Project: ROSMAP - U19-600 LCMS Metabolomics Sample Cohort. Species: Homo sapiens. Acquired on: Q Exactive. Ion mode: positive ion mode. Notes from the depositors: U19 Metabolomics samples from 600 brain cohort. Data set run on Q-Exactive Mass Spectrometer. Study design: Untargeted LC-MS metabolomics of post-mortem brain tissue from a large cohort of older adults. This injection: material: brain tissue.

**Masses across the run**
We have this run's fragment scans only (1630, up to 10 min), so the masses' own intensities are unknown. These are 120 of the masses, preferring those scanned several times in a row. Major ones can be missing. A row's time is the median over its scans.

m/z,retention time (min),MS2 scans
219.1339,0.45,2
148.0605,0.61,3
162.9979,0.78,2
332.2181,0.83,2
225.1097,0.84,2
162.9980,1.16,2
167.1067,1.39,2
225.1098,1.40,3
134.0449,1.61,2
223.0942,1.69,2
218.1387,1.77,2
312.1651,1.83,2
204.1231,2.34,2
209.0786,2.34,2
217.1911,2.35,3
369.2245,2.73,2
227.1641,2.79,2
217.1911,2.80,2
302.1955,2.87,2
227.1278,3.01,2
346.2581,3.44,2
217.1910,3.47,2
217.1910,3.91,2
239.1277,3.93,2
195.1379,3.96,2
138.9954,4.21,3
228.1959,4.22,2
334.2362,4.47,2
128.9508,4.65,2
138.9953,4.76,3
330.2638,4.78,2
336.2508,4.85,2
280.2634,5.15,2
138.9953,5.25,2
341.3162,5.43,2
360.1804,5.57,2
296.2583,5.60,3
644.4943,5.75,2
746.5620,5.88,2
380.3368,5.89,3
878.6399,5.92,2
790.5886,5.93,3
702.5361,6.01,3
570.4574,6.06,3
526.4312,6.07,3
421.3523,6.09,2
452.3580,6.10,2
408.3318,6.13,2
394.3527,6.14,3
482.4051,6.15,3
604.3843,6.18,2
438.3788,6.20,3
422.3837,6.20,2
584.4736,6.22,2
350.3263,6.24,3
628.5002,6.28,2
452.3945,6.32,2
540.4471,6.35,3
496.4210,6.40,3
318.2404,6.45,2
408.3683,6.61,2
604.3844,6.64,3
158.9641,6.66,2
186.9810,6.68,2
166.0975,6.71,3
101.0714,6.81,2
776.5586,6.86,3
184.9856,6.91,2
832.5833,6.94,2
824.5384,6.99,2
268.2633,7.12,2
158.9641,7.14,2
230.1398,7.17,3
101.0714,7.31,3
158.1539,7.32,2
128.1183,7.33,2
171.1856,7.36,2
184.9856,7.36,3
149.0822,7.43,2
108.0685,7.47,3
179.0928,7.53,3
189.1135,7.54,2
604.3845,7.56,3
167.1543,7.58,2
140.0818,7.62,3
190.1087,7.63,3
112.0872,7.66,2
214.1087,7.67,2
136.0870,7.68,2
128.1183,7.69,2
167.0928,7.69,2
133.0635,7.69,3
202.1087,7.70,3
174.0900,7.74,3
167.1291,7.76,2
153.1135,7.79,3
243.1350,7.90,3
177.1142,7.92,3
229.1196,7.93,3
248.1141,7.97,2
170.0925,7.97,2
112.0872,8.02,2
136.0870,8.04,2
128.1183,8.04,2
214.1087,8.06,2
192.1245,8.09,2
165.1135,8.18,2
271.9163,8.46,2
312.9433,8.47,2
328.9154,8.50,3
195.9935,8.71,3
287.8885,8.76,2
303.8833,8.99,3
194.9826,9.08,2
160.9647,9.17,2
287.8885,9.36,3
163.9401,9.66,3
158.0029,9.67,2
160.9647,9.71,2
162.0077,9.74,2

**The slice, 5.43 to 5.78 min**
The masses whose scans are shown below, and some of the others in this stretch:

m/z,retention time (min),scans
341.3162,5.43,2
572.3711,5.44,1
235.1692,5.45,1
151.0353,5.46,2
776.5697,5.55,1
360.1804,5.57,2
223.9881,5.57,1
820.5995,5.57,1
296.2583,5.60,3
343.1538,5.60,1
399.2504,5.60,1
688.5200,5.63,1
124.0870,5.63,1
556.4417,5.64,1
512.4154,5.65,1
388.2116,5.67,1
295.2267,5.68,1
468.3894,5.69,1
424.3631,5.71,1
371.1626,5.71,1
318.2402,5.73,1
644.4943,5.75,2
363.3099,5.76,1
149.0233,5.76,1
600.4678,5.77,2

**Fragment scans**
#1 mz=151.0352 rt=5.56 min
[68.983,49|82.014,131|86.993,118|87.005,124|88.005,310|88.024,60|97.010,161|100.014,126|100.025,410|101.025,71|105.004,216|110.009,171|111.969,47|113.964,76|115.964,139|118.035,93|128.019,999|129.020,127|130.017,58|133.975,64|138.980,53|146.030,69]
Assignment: Reads as magnesium adduct ion (MgC5H7N2O2+). A better scan would help confirm this.

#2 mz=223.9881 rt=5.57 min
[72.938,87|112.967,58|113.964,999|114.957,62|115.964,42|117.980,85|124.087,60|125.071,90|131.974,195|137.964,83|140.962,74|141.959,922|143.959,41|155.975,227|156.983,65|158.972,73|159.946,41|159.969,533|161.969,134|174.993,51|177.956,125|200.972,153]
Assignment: Reads as inorganic or metal-containing ion.

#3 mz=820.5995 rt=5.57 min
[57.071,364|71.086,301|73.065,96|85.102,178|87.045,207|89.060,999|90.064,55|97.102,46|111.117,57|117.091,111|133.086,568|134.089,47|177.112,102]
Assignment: Likely formula C40H82O15 ([M+NH4]+, ion C40H86NO15+).
Chance of each structure for C40H82O15 [M+NH4]+: CCCCCCCCCCCCOCCOCCOCCOCCOCCOCCOCCOCCOCCOCCOCCOCCOCCOCCO, p=0.42; something else, p=0.58

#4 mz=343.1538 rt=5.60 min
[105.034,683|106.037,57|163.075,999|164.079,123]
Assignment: [M+H]+ of C20H22O5; best candidate, uncertain: Di(propylene glycol) dibenzoate, CC(COCC(C)OC(=O)c1ccccc1)OC(=O)c1ccccc1. Class: Benzene and substituted derivatives.
Chance of each structure for C20H22O5 [M+H]+: Di(propylene glycol) dibenzoate, CC(COCC(C)OC(=O)c1ccccc1)OC(=O)c1ccccc1, p=0.61; 2-(2-benzoyloxypropoxy)propyl benzoate, CC(COC(=O)c1ccccc1)OCC(C)OC(=O)c1ccccc1, p=0.11; 3-(3-benzoyloxypropoxy)propyl benzoate, O=C(OCCCOCCCOC(=O)c1ccccc1)c1ccccc1, p=0.10; 2-(1-benzoyloxypropan-2-yloxy)propyl benzoate, CC(COC(=O)c1ccccc1)OC(C)COC(=O)c1ccccc1, p=0.09; something else, p=0.09

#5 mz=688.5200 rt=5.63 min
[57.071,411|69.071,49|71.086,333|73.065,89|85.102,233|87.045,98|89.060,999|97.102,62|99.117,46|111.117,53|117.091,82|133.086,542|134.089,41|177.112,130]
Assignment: [M+NH4]+ of C34H70O12; a weak lead is CCCCCCCCCCCCOCCOCCOCCOCCOCCOCCOCCOCCOCCOCCOCCO or something close to it. Class: Organooxygen compounds.

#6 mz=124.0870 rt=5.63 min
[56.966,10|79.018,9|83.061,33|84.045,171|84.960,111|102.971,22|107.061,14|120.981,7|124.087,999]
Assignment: The ion is C6H10N3+. A better scan would help confirm this.

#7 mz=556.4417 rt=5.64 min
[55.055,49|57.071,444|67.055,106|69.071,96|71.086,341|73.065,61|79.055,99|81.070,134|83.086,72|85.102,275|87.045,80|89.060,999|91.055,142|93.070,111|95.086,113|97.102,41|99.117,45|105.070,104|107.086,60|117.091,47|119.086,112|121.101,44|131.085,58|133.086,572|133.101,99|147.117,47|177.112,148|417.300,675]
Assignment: [M+NH4]+ of C28H58O9; a weak lead is Octaethylene glycol monododecyl ether, CCCCCCCCCCCCOCCOCCOCCOCCOCCOCCOCCOCCO or something close to it. Class: Organooxygen compounds.
Chance of each structure for C28H58O9 [M+NH4]+: Octaethylene glycol monododecyl ether, CCCCCCCCCCCCOCCOCCOCCOCCOCCOCCOCCOCCO, p=0.42; something else, p=0.58

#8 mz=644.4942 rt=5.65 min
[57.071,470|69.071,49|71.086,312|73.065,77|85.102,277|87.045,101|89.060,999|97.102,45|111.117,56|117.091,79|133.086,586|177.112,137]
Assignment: [M+NH4]+ of C32H66O11; a weak lead is CCCCCCCCCCCCOCCOCCOCCOCCOCCOCCOCCOCCOCCOCCO or something close to it. Class: Organooxygen compounds.

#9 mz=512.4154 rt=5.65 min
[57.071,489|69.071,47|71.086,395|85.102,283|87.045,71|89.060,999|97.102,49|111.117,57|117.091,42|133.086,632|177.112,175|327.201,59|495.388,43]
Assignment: [M+NH4]+ of C26H54O8; a weak lead is Dodecylheptaglycol, CCCCCCCCCCCCOCCOCCOCCOCCOCCOCCOCCO or something close to it. Class: Organooxygen compounds.

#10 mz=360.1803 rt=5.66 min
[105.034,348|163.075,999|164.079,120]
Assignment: Appears at about the same time as scan 4, and together they fit one molecule, C20H22O5, as [M+H]+ there and [M+NH4]+ here. [M+NH4]+ of C20H22O5; best candidate, uncertain: Di(propylene glycol) dibenzoate, CC(COCC(C)OC(=O)c1ccccc1)OC(=O)c1ccccc1. Class: Benzene and substituted derivatives.
Chance of each structure for C20H22O5 [M+NH4]+: Di(propylene glycol) dibenzoate, CC(COCC(C)OC(=O)c1ccccc1)OC(=O)c1ccccc1, p=0.63; 2-(2-benzoyloxypropoxy)propyl benzoate, CC(COC(=O)c1ccccc1)OCC(C)OC(=O)c1ccccc1, p=0.14; 2-(1-benzoyloxypropan-2-yloxy)propyl benzoate, CC(COC(=O)c1ccccc1)OC(C)COC(=O)c1ccccc1, p=0.06; 3-(3-benzoyloxypropoxy)propyl benzoate, O=C(OCCCOCCCOC(=O)c1ccccc1)c1ccccc1, p=0.04; something else, p=0.13

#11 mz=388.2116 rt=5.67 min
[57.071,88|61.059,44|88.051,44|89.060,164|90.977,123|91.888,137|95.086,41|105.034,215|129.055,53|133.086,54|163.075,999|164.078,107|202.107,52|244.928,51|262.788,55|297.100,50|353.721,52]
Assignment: Ion formula probably C22H30NO5+.

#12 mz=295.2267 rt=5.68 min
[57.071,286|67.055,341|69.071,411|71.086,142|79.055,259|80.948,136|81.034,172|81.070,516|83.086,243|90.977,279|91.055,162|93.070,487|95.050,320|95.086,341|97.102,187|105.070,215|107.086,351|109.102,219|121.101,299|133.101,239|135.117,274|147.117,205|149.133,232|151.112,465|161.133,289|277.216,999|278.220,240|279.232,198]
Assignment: Precursor loses H2O to 277.216. Likely formula C18H30O3 ([M+H]+, ion C18H31O3+). Class: Fatty Acyls.

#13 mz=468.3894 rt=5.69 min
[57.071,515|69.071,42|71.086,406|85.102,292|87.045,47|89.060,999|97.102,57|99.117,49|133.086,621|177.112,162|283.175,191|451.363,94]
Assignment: [M+NH4]+ of C24H50O7; a weak lead is Hexaethylene glycol monododecyl ether, CCCCCCCCCCCCOCCOCCOCCOCCOCCOCCO or something close to it. Class: Organooxygen compounds.

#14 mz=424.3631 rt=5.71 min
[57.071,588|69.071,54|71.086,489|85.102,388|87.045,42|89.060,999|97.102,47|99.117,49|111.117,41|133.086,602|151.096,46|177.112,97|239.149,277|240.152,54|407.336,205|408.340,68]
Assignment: Precursor loses NH3 to 407.336. [M+NH4]+ of C22H46O6; a weak lead is Laureth-5, CCCCCCCCCCCCOCCOCCOCCOCCOCCO or something close to it. Class: Organooxygen compounds.

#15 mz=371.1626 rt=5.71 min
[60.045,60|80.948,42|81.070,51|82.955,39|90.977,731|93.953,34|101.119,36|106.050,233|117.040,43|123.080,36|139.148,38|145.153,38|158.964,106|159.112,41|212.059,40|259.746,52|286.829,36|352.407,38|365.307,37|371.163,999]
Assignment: Fragments with one fitting formula: 139.148 C10H19+, 106.050 C3H8NO3+, 81.070 C6H9+.

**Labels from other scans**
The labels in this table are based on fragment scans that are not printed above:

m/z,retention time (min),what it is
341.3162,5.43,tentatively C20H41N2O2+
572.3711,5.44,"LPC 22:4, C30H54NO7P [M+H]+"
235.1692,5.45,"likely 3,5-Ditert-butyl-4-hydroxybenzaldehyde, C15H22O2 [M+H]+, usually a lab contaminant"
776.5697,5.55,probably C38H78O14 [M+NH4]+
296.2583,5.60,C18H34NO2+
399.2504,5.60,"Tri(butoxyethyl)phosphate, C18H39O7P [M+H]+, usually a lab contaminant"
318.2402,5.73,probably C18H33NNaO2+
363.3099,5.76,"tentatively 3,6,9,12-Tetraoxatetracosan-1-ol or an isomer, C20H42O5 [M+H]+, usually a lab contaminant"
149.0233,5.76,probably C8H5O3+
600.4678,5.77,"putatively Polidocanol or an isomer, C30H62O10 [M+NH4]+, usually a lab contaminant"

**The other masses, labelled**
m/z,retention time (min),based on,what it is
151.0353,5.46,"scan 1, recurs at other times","probably a magnesium adduct ion (perhaps background, or a peak's tail)"
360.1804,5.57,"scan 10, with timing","probably [M+NH4]+ of the molecule that gives 343.1538 (tentatively Di(propylene glycol) dibenzoate), usually a lab contaminant"
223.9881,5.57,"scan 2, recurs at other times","probably an inorganic or metal-containing ion (perhaps background, or a peak's tail)"
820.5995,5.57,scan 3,probably C40H82O15 [M+NH4]+
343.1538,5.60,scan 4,"tentatively Di(propylene glycol) dibenzoate, C20H22O5 [M+H]+, usually a lab contaminant"
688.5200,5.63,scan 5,"tentatively CCCCCCCCCCCCOCCOCCOCCOCCOCCOCCOCCOCCOCCOCCOCCO or an isomer, C34H70O12 [M+NH4]+, usually a lab contaminant"
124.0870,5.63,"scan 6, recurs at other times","probably C6H10N3+ (perhaps background, or a peak's tail)"
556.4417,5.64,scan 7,"tentatively Octaethylene glycol monododecyl ether or an isomer, C28H58O9 [M+NH4]+, usually a lab contaminant"
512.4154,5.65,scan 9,"tentatively Dodecylheptaglycol or an isomer, C26H54O8 [M+NH4]+, usually a lab contaminant"
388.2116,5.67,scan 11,tentatively C22H30NO5+
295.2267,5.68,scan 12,probably C18H30O3 [M+H]+
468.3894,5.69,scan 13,"tentatively Hexaethylene glycol monododecyl ether or an isomer, C24H50O7 [M+NH4]+, usually a lab contaminant"
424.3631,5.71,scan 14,"tentatively Laureth-5 or an isomer, C22H46O6 [M+NH4]+, usually a lab contaminant"
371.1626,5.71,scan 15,unknown
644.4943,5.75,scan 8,"tentatively CCCCCCCCCCCCOCCOCCOCCOCCOCCOCCOCCOCCOCCOCCO or an isomer, C32H66O11 [M+NH4]+, usually a lab contaminant"

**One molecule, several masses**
- At 5.60 min, 2 masses probably come from one molecule, tentatively Di(propylene glycol) dibenzoate (C20H22O5), usually a lab contaminant: 343.1538 [M+H]+ and 360.1804 [M+NH4]+.